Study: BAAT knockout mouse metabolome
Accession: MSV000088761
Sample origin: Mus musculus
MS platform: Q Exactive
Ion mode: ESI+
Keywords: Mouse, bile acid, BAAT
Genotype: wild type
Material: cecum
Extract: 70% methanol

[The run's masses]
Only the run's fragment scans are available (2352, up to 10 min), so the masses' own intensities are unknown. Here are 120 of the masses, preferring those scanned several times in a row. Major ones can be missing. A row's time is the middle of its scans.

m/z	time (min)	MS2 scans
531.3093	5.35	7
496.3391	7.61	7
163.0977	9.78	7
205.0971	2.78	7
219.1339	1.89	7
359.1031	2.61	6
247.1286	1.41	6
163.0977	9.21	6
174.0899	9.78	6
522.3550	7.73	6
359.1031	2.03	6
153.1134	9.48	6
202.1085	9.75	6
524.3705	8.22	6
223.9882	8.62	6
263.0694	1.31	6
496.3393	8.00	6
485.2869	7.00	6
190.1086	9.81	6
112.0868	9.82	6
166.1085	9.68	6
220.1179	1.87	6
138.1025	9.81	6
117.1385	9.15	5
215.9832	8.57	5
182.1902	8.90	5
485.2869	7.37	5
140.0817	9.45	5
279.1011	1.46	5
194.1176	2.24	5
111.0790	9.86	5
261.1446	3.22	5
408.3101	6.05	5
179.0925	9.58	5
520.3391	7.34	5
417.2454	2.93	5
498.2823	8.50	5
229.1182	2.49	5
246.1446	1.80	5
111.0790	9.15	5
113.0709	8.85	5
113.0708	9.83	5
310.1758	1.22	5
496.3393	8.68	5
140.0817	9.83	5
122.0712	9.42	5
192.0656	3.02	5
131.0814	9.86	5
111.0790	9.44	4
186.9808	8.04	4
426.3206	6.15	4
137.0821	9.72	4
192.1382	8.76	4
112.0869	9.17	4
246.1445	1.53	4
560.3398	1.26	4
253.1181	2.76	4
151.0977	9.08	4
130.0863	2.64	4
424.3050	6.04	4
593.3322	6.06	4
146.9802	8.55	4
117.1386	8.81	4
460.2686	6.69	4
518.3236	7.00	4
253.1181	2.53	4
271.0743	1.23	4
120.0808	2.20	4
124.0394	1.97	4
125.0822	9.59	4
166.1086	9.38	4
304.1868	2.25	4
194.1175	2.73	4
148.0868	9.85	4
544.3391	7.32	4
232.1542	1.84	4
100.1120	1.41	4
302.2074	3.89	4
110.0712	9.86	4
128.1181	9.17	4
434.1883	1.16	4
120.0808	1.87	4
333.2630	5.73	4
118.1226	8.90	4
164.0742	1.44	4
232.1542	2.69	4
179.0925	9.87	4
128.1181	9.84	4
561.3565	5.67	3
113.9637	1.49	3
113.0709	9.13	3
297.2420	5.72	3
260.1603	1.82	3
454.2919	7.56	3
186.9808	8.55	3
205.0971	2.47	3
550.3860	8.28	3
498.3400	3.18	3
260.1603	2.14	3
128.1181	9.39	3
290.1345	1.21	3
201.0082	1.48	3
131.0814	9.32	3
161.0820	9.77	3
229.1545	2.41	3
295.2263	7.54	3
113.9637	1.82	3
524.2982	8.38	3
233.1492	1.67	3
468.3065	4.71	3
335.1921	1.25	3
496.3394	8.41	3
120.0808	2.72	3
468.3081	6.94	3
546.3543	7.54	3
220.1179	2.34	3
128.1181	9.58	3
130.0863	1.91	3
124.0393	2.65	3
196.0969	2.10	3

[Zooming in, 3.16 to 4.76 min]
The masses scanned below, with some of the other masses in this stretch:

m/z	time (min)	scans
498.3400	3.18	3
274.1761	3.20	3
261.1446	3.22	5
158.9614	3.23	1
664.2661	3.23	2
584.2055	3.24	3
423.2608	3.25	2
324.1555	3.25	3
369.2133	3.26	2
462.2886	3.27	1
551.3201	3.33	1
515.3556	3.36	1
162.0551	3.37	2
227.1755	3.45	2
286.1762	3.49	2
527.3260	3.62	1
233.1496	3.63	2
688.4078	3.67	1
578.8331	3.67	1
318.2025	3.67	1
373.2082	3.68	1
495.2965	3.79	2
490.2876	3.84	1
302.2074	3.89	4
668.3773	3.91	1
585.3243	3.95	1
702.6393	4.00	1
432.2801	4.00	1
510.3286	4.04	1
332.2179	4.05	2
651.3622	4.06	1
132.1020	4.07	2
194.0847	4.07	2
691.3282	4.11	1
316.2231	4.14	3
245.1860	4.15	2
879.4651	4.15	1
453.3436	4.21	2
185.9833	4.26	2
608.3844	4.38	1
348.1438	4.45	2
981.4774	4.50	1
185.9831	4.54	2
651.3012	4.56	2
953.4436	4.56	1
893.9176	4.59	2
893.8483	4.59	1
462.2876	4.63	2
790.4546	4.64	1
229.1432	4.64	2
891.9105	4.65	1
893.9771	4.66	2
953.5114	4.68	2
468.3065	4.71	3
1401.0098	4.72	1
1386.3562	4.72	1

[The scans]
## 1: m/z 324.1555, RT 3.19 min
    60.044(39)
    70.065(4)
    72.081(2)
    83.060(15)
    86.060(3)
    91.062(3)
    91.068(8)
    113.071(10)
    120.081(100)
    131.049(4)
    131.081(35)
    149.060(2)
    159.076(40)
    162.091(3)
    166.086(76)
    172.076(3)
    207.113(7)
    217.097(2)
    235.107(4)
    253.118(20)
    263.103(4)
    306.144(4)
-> Likely Ala-Ser-Phe, CC(N)C(=O)NC(CO)C(=O)NC(Cc1ccccc1)C(=O)O or a close isomer (C15H21N3O5, [M+H]+). Class: Polypeptides.
Peak assignments:
- m/z 253.118 C12H17N2O4+ (loss of C3H5NO)
- m/z 235.107 C12H15N2O3+ (loss of C3H7NO2)
- m/z 207.113 C11H15N2O2+ (loss of C4H7NO3)
- m/z 166.086 C9H12NO2+ (loss of C6H10N2O3)
- m/z 159.076 C6H11N2O3+ (loss of C9H11NO2)
- m/z 131.081 C5H11N2O2+ (loss of C10H11NO3)
- m/z 120.081 C8H10N+
- m/z 113.071 C5H9N2O+
- m/z 83.060 C4H7N2+
- m/z 60.044 C2H6NO+

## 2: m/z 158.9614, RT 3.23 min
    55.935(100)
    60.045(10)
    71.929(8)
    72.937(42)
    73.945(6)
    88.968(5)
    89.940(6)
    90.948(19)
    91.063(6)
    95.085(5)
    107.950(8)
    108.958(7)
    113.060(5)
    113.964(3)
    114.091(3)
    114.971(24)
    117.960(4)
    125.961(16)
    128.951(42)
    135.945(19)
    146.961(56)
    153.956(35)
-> Reads as salt cluster ion.

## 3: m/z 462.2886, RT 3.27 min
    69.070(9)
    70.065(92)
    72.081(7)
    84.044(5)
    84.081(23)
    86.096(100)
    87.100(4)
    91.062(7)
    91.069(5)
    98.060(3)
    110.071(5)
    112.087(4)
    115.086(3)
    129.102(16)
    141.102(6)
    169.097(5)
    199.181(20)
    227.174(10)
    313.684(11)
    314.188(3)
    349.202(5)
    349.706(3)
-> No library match. No formula scored well. Low-mass fragments fit 169.097 C8H13N2O2+, 141.102 C7H13N2O+, 129.102 C6H13N2O+, 110.071 C5H8N3+, 86.096 C5H12N+, 84.081 C5H10N+, 84.044 C4H6NO+, 72.081 C4H10N+, 70.065 C4H8N+, 69.070 C5H9+.

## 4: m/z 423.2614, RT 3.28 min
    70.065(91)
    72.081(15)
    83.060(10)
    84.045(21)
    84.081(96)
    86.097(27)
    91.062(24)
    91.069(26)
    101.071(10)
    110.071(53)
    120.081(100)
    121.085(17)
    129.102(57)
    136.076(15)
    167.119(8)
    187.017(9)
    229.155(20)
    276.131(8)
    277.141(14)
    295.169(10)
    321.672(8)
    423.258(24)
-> C21H35N4O5+; most likely C21H34N4O5 as [M+H]+. No structure assigned. This scan alone may not settle the call.
Peak assignments:
- m/z 423.258 C21H35N4O5+ (precursor)
- m/z 277.141 C14H19N3O3+•
- m/z 229.155 C11H21N2O3+ (loss of C10H14N2O2)
- m/z 167.119 C9H15N2O+
- m/z 136.076 C8H10NO+
- m/z 129.102 C6H13N2O+
- m/z 120.081 C8H10N+
- m/z 110.071 C5H8N3+
- m/z 101.071 C4H9N2O+
- m/z 86.097 C5H12N+
- m/z 84.081 C5H10N+
- m/z 84.045 C4H6NO+
- m/z 83.060 C4H7N2+
- m/z 72.081 C4H10N+
- m/z 70.065 C4H8N+
Ranked candidates for C21H34N4O5 [M+H]+:
- Lys-Tyr-Leu, CC(C)CC(NC(=O)C(Cc1ccc(O)cc1)NC(=O)C(N)CCCCN)C(=O)O (0.24)
- Lys-Tyr-Ile, CCC(C)C(NC(=O)C(Cc1ccc(O)cc1)NC(=O)C(N)CCCCN)C(=O)O (0.10)
- other (0.66)

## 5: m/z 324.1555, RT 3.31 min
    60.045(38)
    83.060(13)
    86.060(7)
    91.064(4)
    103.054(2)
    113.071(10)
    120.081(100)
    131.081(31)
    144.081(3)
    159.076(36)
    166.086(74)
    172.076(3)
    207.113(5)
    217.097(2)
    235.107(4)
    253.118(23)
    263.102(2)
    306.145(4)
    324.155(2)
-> Likely Ala-Ser-Phe, CC(N)C(=O)NC(CO)C(=O)NC(Cc1ccccc1)C(=O)O or a close isomer (C15H21N3O5, [M+H]+). Class: Polypeptides.
Peak assignments:
- m/z 324.155 C15H22N3O5+ (precursor)
- m/z 253.118 C12H17N2O4+ (loss of C3H5NO)
- m/z 235.107 C12H15N2O3+ (loss of C3H7NO2)
- m/z 207.113 C11H15N2O2+ (loss of C4H7NO3)
- m/z 166.086 C9H12NO2+ (loss of C6H10N2O3)
- m/z 159.076 C6H11N2O3+ (loss of C9H11NO2)
- m/z 131.081 C5H11N2O2+ (loss of C10H11NO3)
- m/z 120.081 C8H10N+
- m/z 113.071 C5H9N2O+
- m/z 86.060 C4H8NO+
- m/z 83.060 C4H7N2+
- m/z 60.045 C2H6NO+

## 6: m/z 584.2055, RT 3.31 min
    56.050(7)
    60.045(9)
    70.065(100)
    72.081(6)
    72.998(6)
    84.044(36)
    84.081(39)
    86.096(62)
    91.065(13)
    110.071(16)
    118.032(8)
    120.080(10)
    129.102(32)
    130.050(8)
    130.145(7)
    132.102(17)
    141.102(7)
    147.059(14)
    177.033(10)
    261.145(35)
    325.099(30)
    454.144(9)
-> Best ion formula, uncertain: C21H38N5O10S2+.
Peak assignments:
- m/z 147.059 C5H11N2OS+
- m/z 141.102 C7H13N2O+
- m/z 132.102 C6H14NO2+
- m/z 130.050 C5H8NO3+
- m/z 129.102 C6H13N2O+
- m/z 120.080 C8H10N+
- m/z 118.032 C4H8NOS+
- m/z 110.071 C5H8N3+
- m/z 86.096 C5H12N+
- m/z 84.081 C5H10N+
- m/z 84.044 C4H6NO+
- m/z 72.081 C4H10N+
- m/z 70.065 C4H8N+
- m/z 60.045 C2H6NO+
- m/z 56.050 C3H6N+
Ranked candidates for C21H37N5O10S2 [M+H]+:
- CC(C)(CO)C(O)C(=O)NCCC(=O)NCCSSCC(NC(=O)CCC(N)C(=O)O)C(=O)NCC(=O)O (in silico) (0.16)
- other (0.84)

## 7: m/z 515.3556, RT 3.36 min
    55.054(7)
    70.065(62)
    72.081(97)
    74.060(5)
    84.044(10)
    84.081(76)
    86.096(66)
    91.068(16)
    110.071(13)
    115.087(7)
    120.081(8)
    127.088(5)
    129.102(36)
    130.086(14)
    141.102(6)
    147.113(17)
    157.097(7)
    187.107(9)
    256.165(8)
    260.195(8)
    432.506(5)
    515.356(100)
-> C24H47N6O6+; most likely C24H46N6O6 as [M+H]+. No structure assigned. Class: Polypeptides.
Peak assignments:
- m/z 515.356 C24H47N6O6+ (precursor)
- m/z 256.165 C12H22N3O3+
- m/z 187.107 C8H15N2O3+
- m/z 157.097 C7H13N2O2+
- m/z 147.113 C6H15N2O2+
- m/z 141.102 C7H13N2O+
- m/z 130.086 C6H12NO2+
- m/z 129.102 C6H13N2O+
- m/z 120.081 C8H10N+
- m/z 115.087 C5H11N2O+
- m/z 110.071 C5H8N3+
- m/z 86.096 C5H12N+
- m/z 84.081 C5H10N+
- m/z 84.044 C4H6NO+
- m/z 74.060 C3H8NO+
- m/z 72.081 C4H10N+
- m/z 70.065 C4H8N+
- m/z 55.054 C4H7+

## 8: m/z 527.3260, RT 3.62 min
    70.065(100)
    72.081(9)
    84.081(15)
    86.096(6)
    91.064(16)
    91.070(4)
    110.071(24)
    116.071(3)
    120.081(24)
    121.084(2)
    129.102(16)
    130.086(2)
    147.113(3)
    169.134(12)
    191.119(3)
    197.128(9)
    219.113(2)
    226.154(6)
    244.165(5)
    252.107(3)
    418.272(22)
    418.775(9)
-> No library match. Tentative formulas, best first: C26H47N4O5S+, score 0.14. Low-mass fragments fit 169.134 C9H17N2O+, 129.102 C6H13N2O+, 120.081 C8H10N+, 110.071 C5H8N3+, 86.096 C5H12N+, 84.081 C5H10N+, 72.081 C4H10N+, 70.065 C4H8N+.

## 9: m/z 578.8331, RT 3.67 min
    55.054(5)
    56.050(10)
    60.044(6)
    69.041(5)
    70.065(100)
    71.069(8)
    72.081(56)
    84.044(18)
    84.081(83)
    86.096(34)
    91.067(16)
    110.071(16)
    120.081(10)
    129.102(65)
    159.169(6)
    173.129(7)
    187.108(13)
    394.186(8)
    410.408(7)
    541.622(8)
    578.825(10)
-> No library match. No formula scored well. Low-mass fragments fit 129.102 C6H13N2O+, 120.081 C8H10N+, 110.071 C5H8N3+, 86.096 C5H12N+, 84.081 C5H10N+, 84.044 C4H6NO+, 72.081 C4H10N+, 70.065 C4H8N+, 60.044 C2H6NO+, 56.050 C3H6N+, 55.054 C4H7+.

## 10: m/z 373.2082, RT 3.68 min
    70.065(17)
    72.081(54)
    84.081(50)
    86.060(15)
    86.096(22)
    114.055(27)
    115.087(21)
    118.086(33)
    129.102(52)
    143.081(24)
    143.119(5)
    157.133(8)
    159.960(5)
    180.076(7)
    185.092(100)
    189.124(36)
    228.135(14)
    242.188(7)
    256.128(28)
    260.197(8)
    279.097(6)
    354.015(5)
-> C16H29N4O6+; most likely C16H28N4O6 as [M+H]+. No structure assigned.
Peak assignments:
- m/z 260.197 C12H26N3O3+ (loss of C4H3NO3)
- m/z 256.128 C11H18N3O4+ (loss of C5H11NO2)
- m/z 189.124 C8H17N2O3+ (loss of C8H12N2O3)
- m/z 185.092 C8H13N2O3+ (loss of C8H16N2O3)
- m/z 180.076 C8H10N3O2+ (loss of C8H19NO4)
- m/z 157.133 C8H17N2O+
- m/z 143.119 C7H15N2O+
- m/z 143.081 C6H11N2O2+
- m/z 129.102 C6H13N2O+
- m/z 118.086 C5H12NO2+
- m/z 115.087 C5H11N2O+
- m/z 114.055 C5H8NO2+
- m/z 86.096 C5H12N+
- m/z 86.060 C4H8NO+
- m/z 84.081 C5H10N+
- m/z 72.081 C4H10N+
- m/z 70.065 C4H8N+
Ranked candidates for C16H28N4O6 [M+H]+:
- CC(=O)NC(C)C(=O)NC(C)C(=O)NC(C)C(=O)NC(C(=O)O)C(C)C (in silico) (0.16)
- other (0.84)

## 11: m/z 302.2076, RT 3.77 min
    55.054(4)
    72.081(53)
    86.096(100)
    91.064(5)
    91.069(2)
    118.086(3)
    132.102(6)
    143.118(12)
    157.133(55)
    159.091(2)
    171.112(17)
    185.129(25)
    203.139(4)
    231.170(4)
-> [M+H]+ of C14H27N3O4; a weak lead is Ala-Ile-Val, CCC(C)C(NC(=O)C(C)N)C(=O)NC(C(=O)O)C(C)C or something close to it.
Peak assignments:
- m/z 203.139 C9H19N2O3+ (loss of C5H9NO)
- m/z 185.129 C9H17N2O2+ (loss of C5H11NO2)
- m/z 171.112 C8H15N2O2+ (loss of C6H13NO2)
- m/z 157.133 C8H17N2O+ (loss of C6H11NO3)
- m/z 143.118 C7H15N2O+ (loss of C7H13NO3)
- m/z 132.102 C6H14NO2+ (loss of C8H14N2O2)
- m/z 86.096 C5H12N+
- m/z 72.081 C4H10N+

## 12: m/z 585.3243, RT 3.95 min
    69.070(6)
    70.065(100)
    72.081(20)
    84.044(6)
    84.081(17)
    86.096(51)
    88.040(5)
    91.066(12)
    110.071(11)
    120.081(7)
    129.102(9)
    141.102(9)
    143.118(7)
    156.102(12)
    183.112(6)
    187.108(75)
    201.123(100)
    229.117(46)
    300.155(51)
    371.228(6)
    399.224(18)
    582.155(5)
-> Best ion formula, uncertain: C26H45N6O9+. Class: Polypeptides.
Peak assignments:
- m/z 399.224 C18H31N4O6+ (loss of C8H14N2O3)
- m/z 300.155 C13H22N3O5+
- m/z 229.117 C10H17N2O4+
- m/z 201.123 C9H17N2O3+
- m/z 187.108 C8H15N2O3+
- m/z 183.112 C9H15N2O2+
- m/z 156.102 C8H14NO2+
- m/z 143.118 C7H15N2O+
- m/z 141.102 C7H13N2O+
- m/z 129.102 C6H13N2O+
- m/z 120.081 C8H10N+
- m/z 110.071 C5H8N3+
- m/z 88.040 C3H6NO2+
- m/z 86.096 C5H12N+
- m/z 84.081 C5H10N+
- m/z 84.044 C4H6NO+
- m/z 72.081 C4H10N+
- m/z 70.065 C4H8N+
- m/z 69.070 C5H9+
Ranked candidates for C26H44N6O9 [M+H]+:
- CCC(C)C(NC(=O)C(N)CC(=O)O)C(=O)NC(C)C(=O)NC(C(=O)N1CCCC1C(=O)NC(C)C(=O)O)C(C)C (in silico) (0.11)
- other (0.89)

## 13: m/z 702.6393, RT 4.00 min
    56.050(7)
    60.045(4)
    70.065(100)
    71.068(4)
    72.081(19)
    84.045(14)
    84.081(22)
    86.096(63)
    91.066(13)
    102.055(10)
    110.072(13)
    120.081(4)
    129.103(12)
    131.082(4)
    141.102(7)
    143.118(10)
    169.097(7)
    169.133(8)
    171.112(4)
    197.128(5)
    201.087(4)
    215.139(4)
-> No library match. Tentative formulas, best first: C45H84NO4+, score 0.77. Low-mass fragments fit 102.055 C4H8NO2+, 86.096 C5H12N+, 84.081 C5H10N+, 84.045 C4H6NO+, 72.081 C4H10N+, 70.065 C4H8N+, 56.050 C3H6N+.

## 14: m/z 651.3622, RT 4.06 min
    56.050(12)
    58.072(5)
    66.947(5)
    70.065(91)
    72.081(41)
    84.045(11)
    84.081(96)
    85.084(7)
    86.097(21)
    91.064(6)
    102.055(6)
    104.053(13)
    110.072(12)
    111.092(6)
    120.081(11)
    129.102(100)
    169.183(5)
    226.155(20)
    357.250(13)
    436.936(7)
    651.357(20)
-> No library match. No formula scored well. Low-mass fragments fit 129.102 C6H13N2O+, 120.081 C8H10N+, 111.092 C6H11N2+, 102.055 C4H8NO2+, 86.097 C5H12N+, 84.081 C5H10N+, 84.045 C4H6NO+, 72.081 C4H10N+, 70.065 C4H8N+, 56.050 C3H6N+.

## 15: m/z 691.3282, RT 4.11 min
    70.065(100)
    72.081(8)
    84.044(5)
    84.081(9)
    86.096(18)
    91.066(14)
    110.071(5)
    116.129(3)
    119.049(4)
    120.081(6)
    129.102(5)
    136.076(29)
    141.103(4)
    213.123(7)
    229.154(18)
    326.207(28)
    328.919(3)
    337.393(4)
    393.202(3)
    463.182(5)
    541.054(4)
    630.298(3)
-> C32H47N6O11+; most likely C32H46N6O11 as [M+H]+. No structure assigned. Class: Polypeptides.
Peak assignments:
- m/z 463.182 C21H27N4O8+
- m/z 326.207 C16H28N3O4+
- m/z 229.154 C11H21N2O3+
- m/z 213.123 C10H17N2O3+
- m/z 141.103 C7H13N2O+
- m/z 136.076 C8H10NO+
- m/z 129.102 C6H13N2O+
- m/z 120.081 C8H10N+
- m/z 110.071 C5H8N3+
- m/z 86.096 C5H12N+
- m/z 84.081 C5H10N+
- m/z 84.044 C4H6NO+
- m/z 72.081 C4H10N+
- m/z 70.065 C4H8N+

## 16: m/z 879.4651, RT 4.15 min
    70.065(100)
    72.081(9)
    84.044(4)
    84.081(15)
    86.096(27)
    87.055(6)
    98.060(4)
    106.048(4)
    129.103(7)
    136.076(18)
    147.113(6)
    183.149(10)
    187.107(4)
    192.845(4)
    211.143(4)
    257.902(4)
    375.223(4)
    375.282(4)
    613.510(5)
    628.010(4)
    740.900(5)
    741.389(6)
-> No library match. No formula scored well. Low-mass fragments fit 147.113 C6H15N2O2+, 136.076 C8H10NO+, 87.055 C3H7N2O+, 86.096 C5H12N+, 84.081 C5H10N+, 72.081 C4H10N+, 70.065 C4H8N+.

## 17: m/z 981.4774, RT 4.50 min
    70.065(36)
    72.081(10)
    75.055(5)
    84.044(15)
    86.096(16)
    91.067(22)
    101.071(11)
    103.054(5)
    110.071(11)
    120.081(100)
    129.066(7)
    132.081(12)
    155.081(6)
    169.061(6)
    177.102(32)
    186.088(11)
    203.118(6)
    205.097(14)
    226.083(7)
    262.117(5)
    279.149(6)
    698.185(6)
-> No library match. No formula scored well. Low-mass fragments fit 169.061 C7H9N2O3+, 155.081 C7H11N2O2+, 132.081 C9H10N+, 129.066 C5H9N2O2+, 120.081 C8H10N+, 110.071 C5H8N3+, 101.071 C4H9N2O+, 86.096 C5H12N+, 84.044 C4H6NO+, 72.081 C4H10N+, 70.065 C4H8N+.

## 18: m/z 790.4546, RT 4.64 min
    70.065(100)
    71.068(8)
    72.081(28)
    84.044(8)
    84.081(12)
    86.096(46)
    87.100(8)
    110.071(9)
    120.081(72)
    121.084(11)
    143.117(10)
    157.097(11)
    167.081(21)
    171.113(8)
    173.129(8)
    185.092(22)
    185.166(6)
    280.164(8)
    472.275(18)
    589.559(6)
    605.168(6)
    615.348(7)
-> C38H61N8O10+; most likely C38H60N8O10 as [M+H]+. No structure assigned. Class: Polypeptides. The selected precursor is its M+1 isotope peak.

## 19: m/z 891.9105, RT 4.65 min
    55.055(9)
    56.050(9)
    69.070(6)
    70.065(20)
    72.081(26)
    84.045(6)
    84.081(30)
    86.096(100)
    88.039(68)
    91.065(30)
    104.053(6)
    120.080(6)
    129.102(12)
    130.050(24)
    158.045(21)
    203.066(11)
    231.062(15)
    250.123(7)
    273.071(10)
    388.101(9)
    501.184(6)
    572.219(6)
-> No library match. No formula scored well. Low-mass fragments fit 158.045 C6H8NO4+, 130.050 C5H8NO3+, 129.102 C6H13N2O+, 120.080 C8H10N+, 88.039 C3H6NO2+, 86.096 C5H12N+, 84.081 C5H10N+, 84.045 C4H6NO+, 72.081 C4H10N+, 70.065 C4H8N+, 69.070 C5H9+, 56.050 C3H6N+, 55.055 C4H7+.

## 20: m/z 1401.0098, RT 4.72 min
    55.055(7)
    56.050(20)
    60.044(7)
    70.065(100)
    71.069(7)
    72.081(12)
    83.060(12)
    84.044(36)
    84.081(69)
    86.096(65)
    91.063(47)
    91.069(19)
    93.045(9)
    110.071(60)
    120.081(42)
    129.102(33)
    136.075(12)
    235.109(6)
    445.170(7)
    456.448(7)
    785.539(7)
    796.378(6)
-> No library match. No formula scored well. Low-mass fragments fit 136.075 C8H10NO+, 129.102 C6H13N2O+, 120.081 C8H10N+, 110.071 C5H8N3+, 93.045 C5H5N2+, 86.096 C5H12N+, 84.081 C5H10N+, 84.044 C4H6NO+, 83.060 C4H7N2+, 72.081 C4H10N+, 70.065 C4H8N+, 60.044 C2H6NO+, 56.050 C3H6N+, 55.055 C4H7+.

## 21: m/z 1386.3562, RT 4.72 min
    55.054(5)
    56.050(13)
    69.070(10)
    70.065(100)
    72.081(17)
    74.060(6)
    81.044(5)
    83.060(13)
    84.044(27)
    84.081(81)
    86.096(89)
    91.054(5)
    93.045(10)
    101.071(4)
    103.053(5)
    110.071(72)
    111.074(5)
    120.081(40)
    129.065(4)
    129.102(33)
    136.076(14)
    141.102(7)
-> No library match. No formula scored well. Low-mass fragments fit 141.102 C7H13N2O+, 136.076 C8H10NO+, 129.102 C6H13N2O+, 120.081 C8H10N+, 110.071 C5H8N3+, 93.045 C5H5N2+, 91.054 C7H7+, 86.096 C5H12N+, 84.081 C5H10N+, 84.044 C4H6NO+, 83.060 C4H7N2+, 74.060 C3H8NO+, 72.081 C4H10N+, 70.065 C4H8N+, 69.070 C5H9+, 56.050 C3H6N+, 55.054 C4H7+.

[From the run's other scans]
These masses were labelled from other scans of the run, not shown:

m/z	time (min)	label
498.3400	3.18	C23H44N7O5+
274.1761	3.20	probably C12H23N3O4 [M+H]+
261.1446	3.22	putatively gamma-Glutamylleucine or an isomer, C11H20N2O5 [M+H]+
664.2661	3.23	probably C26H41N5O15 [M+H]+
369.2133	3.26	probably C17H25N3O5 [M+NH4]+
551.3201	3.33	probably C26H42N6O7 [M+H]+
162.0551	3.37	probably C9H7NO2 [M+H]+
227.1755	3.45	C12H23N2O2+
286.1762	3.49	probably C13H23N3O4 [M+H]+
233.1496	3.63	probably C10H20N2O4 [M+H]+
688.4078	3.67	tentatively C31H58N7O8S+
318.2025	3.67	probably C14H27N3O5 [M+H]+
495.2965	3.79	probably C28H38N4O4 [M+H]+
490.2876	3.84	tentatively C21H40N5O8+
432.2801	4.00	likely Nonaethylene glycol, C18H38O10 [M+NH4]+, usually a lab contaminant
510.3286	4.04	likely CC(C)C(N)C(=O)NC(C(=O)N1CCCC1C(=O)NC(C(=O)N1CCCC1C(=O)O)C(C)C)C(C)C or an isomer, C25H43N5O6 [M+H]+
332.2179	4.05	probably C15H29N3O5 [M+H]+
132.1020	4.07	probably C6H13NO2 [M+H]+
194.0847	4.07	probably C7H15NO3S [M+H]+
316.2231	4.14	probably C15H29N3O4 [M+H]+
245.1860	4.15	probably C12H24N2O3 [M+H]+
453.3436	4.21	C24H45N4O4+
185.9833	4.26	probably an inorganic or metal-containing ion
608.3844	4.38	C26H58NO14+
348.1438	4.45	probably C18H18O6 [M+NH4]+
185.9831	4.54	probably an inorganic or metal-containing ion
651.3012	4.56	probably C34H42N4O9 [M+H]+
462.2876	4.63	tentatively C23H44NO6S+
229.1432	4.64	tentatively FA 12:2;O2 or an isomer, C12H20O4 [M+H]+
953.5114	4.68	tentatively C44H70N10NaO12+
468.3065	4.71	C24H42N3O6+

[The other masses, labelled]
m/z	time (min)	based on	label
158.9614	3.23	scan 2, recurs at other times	probably a salt cluster ion (perhaps background, or a peak's tail)
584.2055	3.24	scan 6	tentatively C21H38N5O10S2+
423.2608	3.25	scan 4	probably C21H34N4O5 [M+H]+
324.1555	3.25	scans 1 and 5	likely Ala-Ser-Phe or an isomer, C15H21N3O5 [M+H]+
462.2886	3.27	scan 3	unassigned
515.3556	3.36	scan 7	probably C24H46N6O6 [M+H]+
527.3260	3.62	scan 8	unassigned
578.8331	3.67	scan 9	unassigned
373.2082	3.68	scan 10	probably C16H28N4O6 [M+H]+
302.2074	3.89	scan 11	tentatively Ala-Ile-Val or an isomer, C14H27N3O4 [M+H]+
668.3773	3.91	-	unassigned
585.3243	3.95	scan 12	tentatively C26H45N6O9+
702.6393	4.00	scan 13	unassigned
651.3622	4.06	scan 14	unassigned
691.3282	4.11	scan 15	probably C32H46N6O11 [M+H]+
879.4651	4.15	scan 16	unassigned
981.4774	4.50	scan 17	unassigned
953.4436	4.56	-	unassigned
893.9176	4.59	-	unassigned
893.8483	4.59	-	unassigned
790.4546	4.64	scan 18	perhaps an isotope peak of C38H61N8O10+
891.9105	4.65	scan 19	unassigned
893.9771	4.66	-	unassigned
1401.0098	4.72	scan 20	unassigned
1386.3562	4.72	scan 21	unassigned